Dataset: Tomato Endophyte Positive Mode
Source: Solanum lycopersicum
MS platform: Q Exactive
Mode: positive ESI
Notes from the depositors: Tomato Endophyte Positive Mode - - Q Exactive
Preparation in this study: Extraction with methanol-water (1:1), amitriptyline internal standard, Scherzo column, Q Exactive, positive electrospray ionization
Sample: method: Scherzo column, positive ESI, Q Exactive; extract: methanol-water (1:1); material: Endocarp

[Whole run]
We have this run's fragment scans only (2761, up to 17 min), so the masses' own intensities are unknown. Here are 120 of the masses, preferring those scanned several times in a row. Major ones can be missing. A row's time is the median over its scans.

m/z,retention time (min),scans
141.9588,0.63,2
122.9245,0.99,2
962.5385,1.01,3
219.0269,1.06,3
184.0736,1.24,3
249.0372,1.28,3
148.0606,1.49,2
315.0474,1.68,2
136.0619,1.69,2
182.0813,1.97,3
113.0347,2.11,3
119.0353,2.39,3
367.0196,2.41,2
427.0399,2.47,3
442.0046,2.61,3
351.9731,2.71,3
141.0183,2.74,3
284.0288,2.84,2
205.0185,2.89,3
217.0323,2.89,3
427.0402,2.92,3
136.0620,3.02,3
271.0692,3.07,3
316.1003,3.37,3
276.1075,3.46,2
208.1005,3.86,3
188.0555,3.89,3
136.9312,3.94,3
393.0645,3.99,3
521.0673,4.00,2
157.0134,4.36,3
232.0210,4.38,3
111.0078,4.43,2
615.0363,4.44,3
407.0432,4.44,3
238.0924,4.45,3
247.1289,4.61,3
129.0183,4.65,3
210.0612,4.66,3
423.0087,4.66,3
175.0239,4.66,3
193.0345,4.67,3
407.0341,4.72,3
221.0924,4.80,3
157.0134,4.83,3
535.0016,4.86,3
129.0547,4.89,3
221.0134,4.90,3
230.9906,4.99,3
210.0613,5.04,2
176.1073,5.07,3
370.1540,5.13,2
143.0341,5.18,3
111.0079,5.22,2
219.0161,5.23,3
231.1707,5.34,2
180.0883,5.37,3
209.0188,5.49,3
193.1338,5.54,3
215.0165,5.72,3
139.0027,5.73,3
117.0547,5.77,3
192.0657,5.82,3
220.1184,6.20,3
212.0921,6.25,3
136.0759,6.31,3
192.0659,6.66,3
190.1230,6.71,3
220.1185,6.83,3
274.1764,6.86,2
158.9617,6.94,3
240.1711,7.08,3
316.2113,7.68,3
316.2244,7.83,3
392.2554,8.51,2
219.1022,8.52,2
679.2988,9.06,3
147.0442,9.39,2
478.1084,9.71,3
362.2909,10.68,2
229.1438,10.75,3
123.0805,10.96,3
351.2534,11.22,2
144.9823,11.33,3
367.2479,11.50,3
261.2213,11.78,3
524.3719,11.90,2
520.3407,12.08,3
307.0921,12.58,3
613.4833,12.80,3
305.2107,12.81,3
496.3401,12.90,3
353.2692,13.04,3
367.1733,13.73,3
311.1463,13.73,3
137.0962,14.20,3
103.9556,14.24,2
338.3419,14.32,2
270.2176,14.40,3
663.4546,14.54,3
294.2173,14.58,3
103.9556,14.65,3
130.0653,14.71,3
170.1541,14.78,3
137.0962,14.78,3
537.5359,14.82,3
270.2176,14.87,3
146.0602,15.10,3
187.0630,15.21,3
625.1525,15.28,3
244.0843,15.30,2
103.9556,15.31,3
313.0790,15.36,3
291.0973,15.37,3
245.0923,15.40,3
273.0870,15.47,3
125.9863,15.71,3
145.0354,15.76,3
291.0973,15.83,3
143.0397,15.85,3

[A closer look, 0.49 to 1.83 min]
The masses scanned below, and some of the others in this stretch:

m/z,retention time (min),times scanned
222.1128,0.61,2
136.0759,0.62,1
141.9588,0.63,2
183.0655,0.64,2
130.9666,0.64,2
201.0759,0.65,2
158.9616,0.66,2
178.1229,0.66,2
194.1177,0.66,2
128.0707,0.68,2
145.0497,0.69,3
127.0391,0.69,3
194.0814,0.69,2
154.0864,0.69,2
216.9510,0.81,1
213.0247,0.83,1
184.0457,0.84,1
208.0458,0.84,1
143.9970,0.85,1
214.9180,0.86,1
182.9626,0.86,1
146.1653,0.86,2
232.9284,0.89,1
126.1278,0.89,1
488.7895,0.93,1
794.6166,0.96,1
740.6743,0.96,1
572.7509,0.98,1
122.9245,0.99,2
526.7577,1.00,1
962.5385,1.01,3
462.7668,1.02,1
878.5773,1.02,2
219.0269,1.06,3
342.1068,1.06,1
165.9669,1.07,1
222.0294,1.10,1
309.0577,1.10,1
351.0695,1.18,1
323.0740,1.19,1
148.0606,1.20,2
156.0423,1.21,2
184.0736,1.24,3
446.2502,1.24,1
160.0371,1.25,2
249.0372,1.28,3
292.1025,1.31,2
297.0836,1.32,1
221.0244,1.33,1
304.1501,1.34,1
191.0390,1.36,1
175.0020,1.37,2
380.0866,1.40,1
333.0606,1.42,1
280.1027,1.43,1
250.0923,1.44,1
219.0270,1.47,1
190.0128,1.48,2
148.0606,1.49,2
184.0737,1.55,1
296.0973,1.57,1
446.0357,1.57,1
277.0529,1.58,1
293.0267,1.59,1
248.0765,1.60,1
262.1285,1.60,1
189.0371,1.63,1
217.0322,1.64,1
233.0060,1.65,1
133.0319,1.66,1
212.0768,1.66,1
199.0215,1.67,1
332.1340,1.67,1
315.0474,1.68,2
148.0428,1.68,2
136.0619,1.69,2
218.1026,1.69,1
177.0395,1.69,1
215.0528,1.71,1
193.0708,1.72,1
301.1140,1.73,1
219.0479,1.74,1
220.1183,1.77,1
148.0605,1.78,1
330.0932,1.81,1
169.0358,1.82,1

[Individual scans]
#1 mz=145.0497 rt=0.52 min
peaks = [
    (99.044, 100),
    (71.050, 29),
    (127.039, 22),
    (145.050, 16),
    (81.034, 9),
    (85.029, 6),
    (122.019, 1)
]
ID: The ion is C6H9O4+. Confidence 1.00.
Peak formulas, by exact mass:
71.050 = C4H7O+
81.034 = C5H5O+
85.029 = C4H5O2+
99.044 = C5H7O2+
127.039 = C6H7O3+
145.050 = C6H9O4+ (precursor)

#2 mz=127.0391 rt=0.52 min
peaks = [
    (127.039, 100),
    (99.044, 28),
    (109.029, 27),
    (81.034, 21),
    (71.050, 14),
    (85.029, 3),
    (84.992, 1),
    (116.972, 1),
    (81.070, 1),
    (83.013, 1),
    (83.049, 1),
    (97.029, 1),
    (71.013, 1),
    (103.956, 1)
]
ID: The ion is C6H7O3+. Confidence 1.00.
Peak formulas, by exact mass:
71.050 = C4H7O+
81.034 = C5H5O+
84.992 = C3HO3+
85.029 = C4H5O2+
99.044 = C5H7O2+
109.029 = C6H5O2+
127.039 = C6H7O3+ (precursor)

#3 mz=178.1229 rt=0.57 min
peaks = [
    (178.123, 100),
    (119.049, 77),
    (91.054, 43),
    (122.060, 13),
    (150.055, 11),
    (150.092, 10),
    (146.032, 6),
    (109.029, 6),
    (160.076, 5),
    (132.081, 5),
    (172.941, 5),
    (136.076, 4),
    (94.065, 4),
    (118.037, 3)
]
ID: The ion is C11H16NO+. Confidence 1.00.
Peak formulas, by exact mass:
91.054 = C7H7+
94.065 = C6H8N+
119.049 = C8H7O+
122.060 = C7H8NO+
132.081 = C9H10N+
136.076 = C8H10NO+
150.092 = C9H12NO+
178.123 = C11H16NO+ (precursor)

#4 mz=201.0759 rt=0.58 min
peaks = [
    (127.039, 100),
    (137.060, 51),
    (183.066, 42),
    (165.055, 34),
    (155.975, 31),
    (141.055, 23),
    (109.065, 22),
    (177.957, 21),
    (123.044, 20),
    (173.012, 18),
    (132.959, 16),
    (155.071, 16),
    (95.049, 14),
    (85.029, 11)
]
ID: The ion is C9H13O5+. Confidence 0.99.
Peak formulas, by exact mass:
85.029 = C4H5O2+
95.049 = C6H7O+
109.065 = C7H9O+
123.044 = C7H7O2+
127.039 = C6H7O3+
137.060 = C8H9O2+
141.055 = C7H9O3+
155.071 = C8H11O3+
165.055 = C9H9O3+
183.066 = C9H11O4+

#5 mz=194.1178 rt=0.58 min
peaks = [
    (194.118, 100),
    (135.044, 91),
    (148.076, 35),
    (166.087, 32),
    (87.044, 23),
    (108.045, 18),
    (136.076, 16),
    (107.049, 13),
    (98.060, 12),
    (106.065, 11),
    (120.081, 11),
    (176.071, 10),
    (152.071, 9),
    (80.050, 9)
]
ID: Ion C11H16NO2+, likely [M+H]+ of C11H15NO2; structure open. Confidence 0.85.
Peak formulas, by exact mass:
80.050 = C5H6N+
87.044 = C4H7O2+
98.060 = C5H8NO+
106.065 = C7H8N+
107.049 = C7H7O+
108.045 = C6H6NO+
120.081 = C8H10N+
135.044 = C8H7O2+
136.076 = C8H10NO+
148.076 = C9H10NO+
152.071 = C8H10NO2+
166.087 = C9H12NO2+
194.118 = C11H16NO2+ (precursor)
Structure candidates, most likely first:
isoproterenol, CC(C)NCC(O)c1ccc(O)c(O)c1 as [M+H-H2O]+, p=5%
2-phenyl-2-(propylamino)acetic acid, CCCNC(C(=O)O)c1ccccc1 as [M+H]+, p=5%
2-phenyl-2-(propan-2-ylamino)acetic acid, CC(C)NC(C(=O)O)c1ccccc1 as [M+H]+, p=3%
not listed, p=87%

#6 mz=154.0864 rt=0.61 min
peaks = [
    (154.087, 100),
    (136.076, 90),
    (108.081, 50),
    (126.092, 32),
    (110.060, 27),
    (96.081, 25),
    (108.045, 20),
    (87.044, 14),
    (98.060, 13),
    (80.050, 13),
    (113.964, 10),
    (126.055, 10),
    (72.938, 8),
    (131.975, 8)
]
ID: The ion is C8H12NO2+. Confidence 1.00.
Peak formulas, by exact mass:
80.050 = C5H6N+
87.044 = C4H7O2+
96.081 = C6H10N+
98.060 = C5H8NO+
108.045 = C6H6NO+
108.081 = C7H10N+
110.060 = C6H8NO+
126.055 = C6H8NO2+
126.092 = C7H12NO+
136.076 = C8H10NO+
154.087 = C8H12NO2+ (precursor)

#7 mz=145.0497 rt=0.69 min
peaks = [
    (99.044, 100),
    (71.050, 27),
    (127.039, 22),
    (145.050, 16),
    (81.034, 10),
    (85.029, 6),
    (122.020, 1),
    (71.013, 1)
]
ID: The ion is C6H9O4+. Confidence 1.00.
Peak formulas, by exact mass:
71.050 = C4H7O+
81.034 = C5H5O+
85.029 = C4H5O2+
99.044 = C5H7O2+
127.039 = C6H7O3+
145.050 = C6H9O4+ (precursor)

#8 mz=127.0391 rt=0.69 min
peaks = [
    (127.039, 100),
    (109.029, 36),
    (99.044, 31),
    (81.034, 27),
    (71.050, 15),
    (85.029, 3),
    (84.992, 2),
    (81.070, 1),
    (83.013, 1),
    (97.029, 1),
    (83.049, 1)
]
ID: The ion is C6H7O3+. Confidence 1.00.
Peak formulas, by exact mass:
71.050 = C4H7O+
81.034 = C5H5O+
84.992 = C3HO3+
85.029 = C4H5O2+
99.044 = C5H7O2+
109.029 = C6H5O2+
127.039 = C6H7O3+ (precursor)

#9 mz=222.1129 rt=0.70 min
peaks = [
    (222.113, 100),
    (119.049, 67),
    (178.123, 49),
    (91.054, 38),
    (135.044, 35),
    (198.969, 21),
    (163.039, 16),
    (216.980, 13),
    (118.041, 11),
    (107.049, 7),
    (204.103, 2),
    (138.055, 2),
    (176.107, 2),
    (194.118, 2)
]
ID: The ion is C12H16NO3+. Confidence 1.00.
Peak formulas, by exact mass:
91.054 = C7H7+
107.049 = C7H7O+
118.041 = C8H6O+•
119.049 = C8H7O+
135.044 = C8H7O2+
163.039 = C9H7O3+
178.123 = C11H16NO+
222.113 = C12H16NO3+ (precursor)

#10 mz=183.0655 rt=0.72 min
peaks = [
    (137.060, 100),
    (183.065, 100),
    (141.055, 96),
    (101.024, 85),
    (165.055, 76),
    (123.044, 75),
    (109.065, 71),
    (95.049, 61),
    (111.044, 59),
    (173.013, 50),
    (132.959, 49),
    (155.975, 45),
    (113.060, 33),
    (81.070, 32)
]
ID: The ion is C9H11O4+. Confidence 1.00.
Peak formulas, by exact mass:
81.070 = C6H9+
95.049 = C6H7O+
101.024 = C4H5O3+
109.065 = C7H9O+
111.044 = C6H7O2+
113.060 = C6H9O2+
123.044 = C7H7O2+
137.060 = C8H9O2+
141.055 = C7H9O3+
165.055 = C9H9O3+
183.065 = C9H11O4+ (precursor)

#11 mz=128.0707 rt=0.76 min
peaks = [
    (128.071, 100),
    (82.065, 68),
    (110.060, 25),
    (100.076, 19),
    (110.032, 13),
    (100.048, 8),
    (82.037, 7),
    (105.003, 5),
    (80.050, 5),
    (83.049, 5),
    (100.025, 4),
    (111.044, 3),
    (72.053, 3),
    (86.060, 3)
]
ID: The ion is C6H10NO2+. Confidence 1.00.
Peak formulas, by exact mass:
80.050 = C5H6N+
82.065 = C5H8N+
83.049 = C5H7O+
100.076 = C5H10NO+
110.060 = C6H8NO+
111.044 = C6H7O2+
128.071 = C6H10NO2+ (precursor)

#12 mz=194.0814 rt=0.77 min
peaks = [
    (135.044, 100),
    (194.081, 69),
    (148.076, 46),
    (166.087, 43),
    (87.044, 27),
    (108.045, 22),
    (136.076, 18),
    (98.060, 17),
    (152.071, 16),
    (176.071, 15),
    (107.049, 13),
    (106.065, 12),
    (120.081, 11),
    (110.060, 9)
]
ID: The ion is C10H12NO3+. Confidence 0.99.
Peak formulas, by exact mass:
87.044 = C4H7O2+
98.060 = C5H8NO+
106.065 = C7H8N+
107.049 = C7H7O+
108.045 = C6H6NO+
110.060 = C6H8NO+
120.081 = C8H10N+
135.044 = C8H7O2+
136.076 = C8H10NO+
148.076 = C9H10NO+
152.071 = C8H10NO2+
166.087 = C9H12NO2+
176.071 = C10H10NO2+
194.081 = C10H12NO3+ (precursor)

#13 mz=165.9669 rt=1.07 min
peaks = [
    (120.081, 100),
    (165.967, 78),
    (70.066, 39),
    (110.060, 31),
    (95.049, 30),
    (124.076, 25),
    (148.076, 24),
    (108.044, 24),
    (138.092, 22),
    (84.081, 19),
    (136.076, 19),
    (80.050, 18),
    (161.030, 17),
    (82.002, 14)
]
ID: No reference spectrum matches. No confident formula.

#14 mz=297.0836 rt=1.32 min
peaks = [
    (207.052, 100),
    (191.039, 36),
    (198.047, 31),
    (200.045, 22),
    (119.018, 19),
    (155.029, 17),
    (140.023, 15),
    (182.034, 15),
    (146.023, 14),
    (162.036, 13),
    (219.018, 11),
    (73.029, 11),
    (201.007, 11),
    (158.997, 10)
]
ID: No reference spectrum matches. No confident formula. Low-mass fragments fit 73.029 C3H5O2+.

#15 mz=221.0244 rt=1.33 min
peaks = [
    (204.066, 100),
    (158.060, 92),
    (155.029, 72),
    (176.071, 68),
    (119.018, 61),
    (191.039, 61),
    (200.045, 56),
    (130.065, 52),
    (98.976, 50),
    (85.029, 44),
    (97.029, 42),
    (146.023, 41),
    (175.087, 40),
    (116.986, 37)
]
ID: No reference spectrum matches. No confident formula. Low-mass fragments fit 97.029 C5H5O2+, 85.029 C4H5O2+.

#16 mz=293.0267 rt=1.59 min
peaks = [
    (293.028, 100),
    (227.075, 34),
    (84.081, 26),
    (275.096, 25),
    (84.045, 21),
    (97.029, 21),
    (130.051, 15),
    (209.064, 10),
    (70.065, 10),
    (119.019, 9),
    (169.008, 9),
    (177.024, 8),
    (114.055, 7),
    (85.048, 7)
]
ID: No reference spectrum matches. No confident formula. Low-mass fragments fit 114.055 C5H8NO2+, 97.029 C5H5O2+, 84.081 C5H10N+, 84.045 C4H6NO+, 70.065 C4H8N+.

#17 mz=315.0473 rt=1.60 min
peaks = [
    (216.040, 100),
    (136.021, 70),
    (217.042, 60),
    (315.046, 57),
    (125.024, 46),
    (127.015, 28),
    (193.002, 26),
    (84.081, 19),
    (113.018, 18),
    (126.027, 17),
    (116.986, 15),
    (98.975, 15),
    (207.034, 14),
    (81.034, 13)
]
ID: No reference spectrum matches. No confident formula. Low-mass fragments fit 125.024 C6H5O3+, 84.081 C5H10N+, 81.034 C5H5O+.

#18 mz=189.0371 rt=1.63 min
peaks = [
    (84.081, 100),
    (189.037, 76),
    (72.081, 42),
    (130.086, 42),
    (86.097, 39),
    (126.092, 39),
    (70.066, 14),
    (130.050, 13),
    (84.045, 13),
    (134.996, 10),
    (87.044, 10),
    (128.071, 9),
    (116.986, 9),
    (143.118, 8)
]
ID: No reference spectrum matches. No confident formula. Low-mass fragments fit 87.044 C4H7O2+, 84.045 C4H6NO+.

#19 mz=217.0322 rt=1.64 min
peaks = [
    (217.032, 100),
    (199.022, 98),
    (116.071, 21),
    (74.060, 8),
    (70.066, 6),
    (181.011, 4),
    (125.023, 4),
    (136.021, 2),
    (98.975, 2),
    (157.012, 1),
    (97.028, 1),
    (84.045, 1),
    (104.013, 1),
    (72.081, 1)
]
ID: Tentatively 2,3,4,5-tetrahydroxy-6-oxohexanoic acid, O=CC(O)C(O)C(O)C(O)C(=O)O or a related isomer (C6H10O7, [M+Na]+). Confidence 0.60.
Peak formulas, by exact mass:
199.022 = C6H8NaO6+
217.032 = C6H10NaO7+ (precursor)

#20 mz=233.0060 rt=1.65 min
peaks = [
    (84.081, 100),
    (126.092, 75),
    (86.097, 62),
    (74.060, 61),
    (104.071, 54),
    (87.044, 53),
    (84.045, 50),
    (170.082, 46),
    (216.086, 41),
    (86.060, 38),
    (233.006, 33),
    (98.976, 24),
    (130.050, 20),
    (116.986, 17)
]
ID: Comes out with scan 19, and the two masses fit one molecule, C6H10O7, as [M+Na]+ there and [M+K]+ here. From this scan alone: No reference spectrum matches. No confident formula. Low-mass fragments fit 84.045 C4H6NO+.

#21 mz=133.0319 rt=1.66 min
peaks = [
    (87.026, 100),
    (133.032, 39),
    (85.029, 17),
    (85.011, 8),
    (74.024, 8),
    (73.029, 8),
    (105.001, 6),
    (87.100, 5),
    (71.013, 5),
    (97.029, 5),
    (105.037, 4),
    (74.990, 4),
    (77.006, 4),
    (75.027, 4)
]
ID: Ion C5H9O2S+, likely [M+H]+ of C5H8O2S; structure open. Confidence 0.89.
Peak formulas, by exact mass:
71.013 = C3H3O2+
73.029 = C3H5O2+
85.011 = C4H5S+
85.029 = C4H5O2+
87.026 = C4H7S+
97.029 = C5H5O2+
105.001 = C3H5O2S+
105.037 = C4H9OS+
133.032 = C5H9O2S+ (precursor)
Structure candidates for C5H8O2S [M+H]+, most likely first:
3-methylsulfanyloxolan-2-one, CSC1CCOC1=O, p=31%
not listed, p=69%

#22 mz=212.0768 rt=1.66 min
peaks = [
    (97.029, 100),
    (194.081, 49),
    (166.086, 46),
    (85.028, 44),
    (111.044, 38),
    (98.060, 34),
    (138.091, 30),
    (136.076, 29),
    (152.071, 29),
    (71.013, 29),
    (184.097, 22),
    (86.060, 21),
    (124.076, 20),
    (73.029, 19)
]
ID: Appears at about the same time as scan 19, and together they fit one molecule, C6H10O7, as [M+Na]+ there and [M+NH4]+ here. The ion is then C6H14NO7+.
Peak formulas, by exact mass:
71.013 = C3H3O2+
73.029 = C3H5O2+
85.028 = C4H5O2+
97.029 = C5H5O2+

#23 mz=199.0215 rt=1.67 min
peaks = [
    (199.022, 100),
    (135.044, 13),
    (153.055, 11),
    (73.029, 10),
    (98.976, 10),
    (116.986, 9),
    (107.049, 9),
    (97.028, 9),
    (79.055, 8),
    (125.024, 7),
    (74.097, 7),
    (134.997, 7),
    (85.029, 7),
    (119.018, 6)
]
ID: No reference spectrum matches. No confident formula. Low-mass fragments fit 85.029 C4H5O2+, 73.029 C3H5O2+.

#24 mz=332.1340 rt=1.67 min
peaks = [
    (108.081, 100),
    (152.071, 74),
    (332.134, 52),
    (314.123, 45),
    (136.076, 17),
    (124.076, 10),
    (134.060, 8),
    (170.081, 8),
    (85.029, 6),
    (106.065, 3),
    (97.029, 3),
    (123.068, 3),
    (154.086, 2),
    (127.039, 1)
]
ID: Tentatively Pyridoxine + O-Hex, Cc1ncc(COC2OC(CO)C(O)C(O)C2O)c(CO)c1O or a related isomer (C14H21NO8, [M+H]+). Confidence 0.68. Class: Pyridines and derivatives.
Peak formulas, by exact mass:
85.029 = C4H5O2+
108.081 = C7H10N+
124.076 = C7H10NO+
134.060 = C8H8NO+
136.076 = C8H10NO+
152.071 = C8H10NO2+
170.081 = C8H12NO3+
314.123 = C14H20NO7+
332.134 = C14H22NO8+ (precursor)
Structure candidates for C14H21NO8 [M+H]+, most likely first:
Pyridoxine + O-Hex, Cc1ncc(COC2OC(CO)C(O)C(O)C2O)c(CO)c1O, p=24%
Cc1ncc(COCC2OC(O)C(O)C(O)C2O)c(CO)c1O, p=6%
Cc1ncc(COC2(CO)OC(CO)C(O)C2O)c(CO)c1O, p=4%
not listed, p=66%

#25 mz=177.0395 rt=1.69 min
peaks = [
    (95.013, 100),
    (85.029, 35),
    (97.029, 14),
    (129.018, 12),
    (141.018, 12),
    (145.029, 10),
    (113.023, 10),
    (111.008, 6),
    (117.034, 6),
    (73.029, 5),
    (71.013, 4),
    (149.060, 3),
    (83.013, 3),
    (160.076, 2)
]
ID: C6H8O6, seen as [M+H]+. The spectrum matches Ascorbic acid, O=C1OC(C(O)CO)C(O)=C1O (MSI level 2). The spectrum does not separate it from OCC(O)c1oc(O)c(O)c1O.
Peak formulas, by exact mass:
71.013 = C3H3O2+
73.029 = C3H5O2+
83.013 = C4H3O2+
85.029 = C4H5O2+
95.013 = C5H3O2+
97.029 = C5H5O2+
111.008 = C5H3O3+
113.023 = C5H5O3+
129.018 = C5H5O4+
141.018 = C6H5O4+

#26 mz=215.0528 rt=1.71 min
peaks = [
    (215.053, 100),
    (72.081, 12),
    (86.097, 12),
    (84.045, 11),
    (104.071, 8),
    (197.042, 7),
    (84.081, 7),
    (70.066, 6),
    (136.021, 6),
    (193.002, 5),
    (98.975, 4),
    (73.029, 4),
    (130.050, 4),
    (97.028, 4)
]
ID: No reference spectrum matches. Candidate ion formulas, none certain: C5H15N2O3S2+, score 0.32. Losses from the precursor: H2O to 197.042. Low-mass fragments fit 84.045 C4H6NO+, 73.029 C3H5O2+.

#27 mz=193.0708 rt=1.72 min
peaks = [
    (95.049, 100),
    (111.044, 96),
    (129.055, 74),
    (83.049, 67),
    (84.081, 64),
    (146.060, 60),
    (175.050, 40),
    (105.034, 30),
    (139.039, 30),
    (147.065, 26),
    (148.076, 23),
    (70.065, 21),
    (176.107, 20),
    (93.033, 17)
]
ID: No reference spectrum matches. No confident formula. Losses from the precursor: 3 H2O to 139.039, CH2O2 + H2O to 129.055. Low-mass fragments fit 129.055 C6H9O3+, 83.049 C5H7O+, 70.065 C4H8N+.

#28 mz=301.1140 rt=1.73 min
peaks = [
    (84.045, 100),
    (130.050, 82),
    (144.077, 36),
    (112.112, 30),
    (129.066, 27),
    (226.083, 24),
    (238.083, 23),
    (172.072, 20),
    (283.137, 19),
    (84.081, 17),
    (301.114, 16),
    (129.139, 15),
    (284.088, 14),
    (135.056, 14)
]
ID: Ion C11H17N4O6+, likely [M+H]+ of C11H16N4O6; structure open. Confidence 0.81. Class: Carboxylic acids and derivatives.
Peak formulas, by exact mass:
84.045 = C4H6NO+
84.081 = C5H10N+
112.112 = C7H14N+
129.066 = C5H9N2O2+
130.050 = C5H8NO3+
135.056 = C7H7N2O+
144.077 = C5H10N3O2+
172.072 = C6H10N3O3+
226.083 = C9H12N3O4+
238.083 = C10H12N3O4+
284.088 = C11H14N3O6+
301.114 = C11H17N4O6+ (precursor)
Structure candidates for C11H16N4O6 [M+H]+, most likely first:
N#CCC(NC(=O)CCC(N)C(=O)O)C(=O)NCC(=O)O (in silico), p=11%
not listed, p=89%

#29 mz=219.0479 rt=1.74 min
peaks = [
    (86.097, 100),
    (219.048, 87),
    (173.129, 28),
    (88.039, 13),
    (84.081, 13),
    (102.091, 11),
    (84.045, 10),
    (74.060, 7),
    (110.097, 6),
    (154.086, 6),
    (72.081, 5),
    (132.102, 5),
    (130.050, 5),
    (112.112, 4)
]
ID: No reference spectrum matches. No confident formula. Low-mass fragments fit 88.039 C3H6NO2+, 84.045 C4H6NO+.

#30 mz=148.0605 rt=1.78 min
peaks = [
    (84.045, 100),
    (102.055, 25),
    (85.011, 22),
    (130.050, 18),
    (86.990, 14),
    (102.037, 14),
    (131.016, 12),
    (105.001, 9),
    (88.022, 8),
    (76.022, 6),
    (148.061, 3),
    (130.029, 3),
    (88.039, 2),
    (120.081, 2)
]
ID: [M+H]+ of C5H9NO4, probably glutamic acid, NC(CCC(=O)O)C(=O)O. Confidence 0.72. Class: Carboxylic acids and derivatives.
Peak formulas, by exact mass:
84.045 = C4H6NO+
102.055 = C4H8NO2+
130.050 = C5H8NO3+
148.061 = C5H10NO4+ (precursor)
Structure candidates for C5H9NO4 [M+H]+, most likely first:
glutamic acid, NC(CCC(=O)O)C(=O)O, p=72%
4-amino-4-formyloxybutanoic acid, NC(CCC(=O)O)OC=O, p=3%
3-hydroxypropionyl glycine, O=C(O)CNC(=O)CCO (in silico), p=3%
not listed, p=22%

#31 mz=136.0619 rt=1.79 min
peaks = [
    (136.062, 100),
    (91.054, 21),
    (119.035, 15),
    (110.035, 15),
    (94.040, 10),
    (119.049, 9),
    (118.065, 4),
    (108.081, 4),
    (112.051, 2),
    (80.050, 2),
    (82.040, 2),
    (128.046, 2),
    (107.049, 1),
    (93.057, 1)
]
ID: The ion is C5H6N5+.

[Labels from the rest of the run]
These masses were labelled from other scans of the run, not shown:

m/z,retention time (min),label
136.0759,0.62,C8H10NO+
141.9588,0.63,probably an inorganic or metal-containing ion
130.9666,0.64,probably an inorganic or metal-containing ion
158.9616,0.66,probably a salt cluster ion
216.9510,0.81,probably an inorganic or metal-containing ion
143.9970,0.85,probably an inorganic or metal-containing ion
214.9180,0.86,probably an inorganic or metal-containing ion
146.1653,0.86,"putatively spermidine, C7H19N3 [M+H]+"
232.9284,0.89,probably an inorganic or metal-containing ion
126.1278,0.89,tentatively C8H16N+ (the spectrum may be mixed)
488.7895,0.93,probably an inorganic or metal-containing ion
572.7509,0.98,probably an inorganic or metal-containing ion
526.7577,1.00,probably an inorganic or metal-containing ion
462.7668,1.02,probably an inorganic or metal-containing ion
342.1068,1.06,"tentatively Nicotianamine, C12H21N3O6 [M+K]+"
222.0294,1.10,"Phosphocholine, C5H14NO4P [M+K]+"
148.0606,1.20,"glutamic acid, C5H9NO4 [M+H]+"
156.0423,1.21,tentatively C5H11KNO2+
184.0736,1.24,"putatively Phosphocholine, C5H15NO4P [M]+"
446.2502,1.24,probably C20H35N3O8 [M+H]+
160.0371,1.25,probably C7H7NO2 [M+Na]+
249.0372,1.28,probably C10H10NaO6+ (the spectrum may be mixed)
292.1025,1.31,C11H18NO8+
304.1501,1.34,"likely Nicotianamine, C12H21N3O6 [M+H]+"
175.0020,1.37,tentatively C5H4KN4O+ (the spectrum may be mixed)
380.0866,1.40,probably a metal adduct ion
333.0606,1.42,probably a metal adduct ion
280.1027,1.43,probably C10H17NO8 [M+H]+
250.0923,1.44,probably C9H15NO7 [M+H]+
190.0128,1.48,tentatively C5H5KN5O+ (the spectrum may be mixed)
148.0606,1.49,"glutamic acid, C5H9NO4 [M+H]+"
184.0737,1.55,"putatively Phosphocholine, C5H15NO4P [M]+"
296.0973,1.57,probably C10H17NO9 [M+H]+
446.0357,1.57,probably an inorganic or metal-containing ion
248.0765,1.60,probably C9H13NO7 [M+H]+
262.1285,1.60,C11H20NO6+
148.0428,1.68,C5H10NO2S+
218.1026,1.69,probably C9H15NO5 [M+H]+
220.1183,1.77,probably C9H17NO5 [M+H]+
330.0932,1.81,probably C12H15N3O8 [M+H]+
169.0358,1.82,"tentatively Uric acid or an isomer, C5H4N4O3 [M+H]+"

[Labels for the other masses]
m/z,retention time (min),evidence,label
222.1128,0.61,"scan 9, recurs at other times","C12H16NO3+ (perhaps background, or a peak's tail)"
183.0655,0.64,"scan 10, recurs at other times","C9H11O4+ (perhaps background, or a peak's tail)"
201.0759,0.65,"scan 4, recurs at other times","C9H13O5+ (perhaps background, or a peak's tail)"
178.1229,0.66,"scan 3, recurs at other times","C11H16NO+ (perhaps background, or a peak's tail)"
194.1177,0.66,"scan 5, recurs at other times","probably C11H15NO2 [M+H]+ (perhaps background, or a peak's tail)"
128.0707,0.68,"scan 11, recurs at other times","C6H10NO2+ (perhaps background, or a peak's tail)"
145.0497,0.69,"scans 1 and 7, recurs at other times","C6H9O4+ (perhaps background, or a peak's tail)"
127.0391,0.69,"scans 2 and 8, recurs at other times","C6H7O3+ (perhaps background, or a peak's tail)"
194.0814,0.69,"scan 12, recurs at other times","C10H12NO3+ (perhaps background, or a peak's tail)"
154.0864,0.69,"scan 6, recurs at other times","C8H12NO2+ (perhaps background, or a peak's tail)"
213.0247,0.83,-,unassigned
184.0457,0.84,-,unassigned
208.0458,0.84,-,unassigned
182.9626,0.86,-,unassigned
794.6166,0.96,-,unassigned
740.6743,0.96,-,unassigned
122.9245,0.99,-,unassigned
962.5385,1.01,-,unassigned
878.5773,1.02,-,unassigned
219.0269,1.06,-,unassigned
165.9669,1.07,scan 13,unassigned
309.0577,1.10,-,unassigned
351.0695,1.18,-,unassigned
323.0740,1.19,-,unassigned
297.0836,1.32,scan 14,unassigned
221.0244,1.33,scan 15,unassigned
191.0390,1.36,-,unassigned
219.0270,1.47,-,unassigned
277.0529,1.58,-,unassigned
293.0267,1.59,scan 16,unassigned
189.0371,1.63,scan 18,unassigned
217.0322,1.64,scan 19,"tentatively 2,3,4,5-tetrahydroxy-6-oxohexanoic acid or an isomer, C6H10O7 [M+Na]+"
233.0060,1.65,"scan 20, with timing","probably [M+K]+ of the molecule that gives 217.0322 (tentatively 2,3,4,5-tetrahydroxy-6-oxohexanoic acid or an isomer)"
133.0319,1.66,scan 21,probably C5H8O2S [M+H]+
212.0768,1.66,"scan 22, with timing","probably [M+NH4]+ of the molecule that gives 217.0322 (tentatively 2,3,4,5-tetrahydroxy-6-oxohexanoic acid or an isomer)"
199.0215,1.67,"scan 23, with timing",probably [M+Na]+ of the molecule that gives 177.0395 (putatively Ascorbic acid or an isomer)
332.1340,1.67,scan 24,"tentatively Pyridoxine + O-Hex or an isomer, C14H21NO8 [M+H]+"
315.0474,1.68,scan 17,unassigned
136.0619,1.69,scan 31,probably C5H6N5+
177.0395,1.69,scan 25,"putatively Ascorbic acid or an isomer, C6H8O6 [M+H]+"
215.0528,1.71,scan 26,unassigned
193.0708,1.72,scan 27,unassigned
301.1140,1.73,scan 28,probably C11H16N4O6 [M+H]+
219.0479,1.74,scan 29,unassigned
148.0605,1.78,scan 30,"likely glutamic acid, C5H9NO4 [M+H]+"

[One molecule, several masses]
- At 1.64 min, 3 masses probably come from one molecule, tentatively 2,3,4,5-tetrahydroxy-6-oxohexanoic acid or an isomer (C6H10O7): 217.0322 [M+Na]+, 212.0768 [M+NH4]+ and 233.0060 [M+K]+.
- At 1.69 min, 2 masses probably come from one molecule, putatively Ascorbic acid or an isomer (C6H8O6): 177.0395 [M+H]+ and 199.0215 [M+Na]+.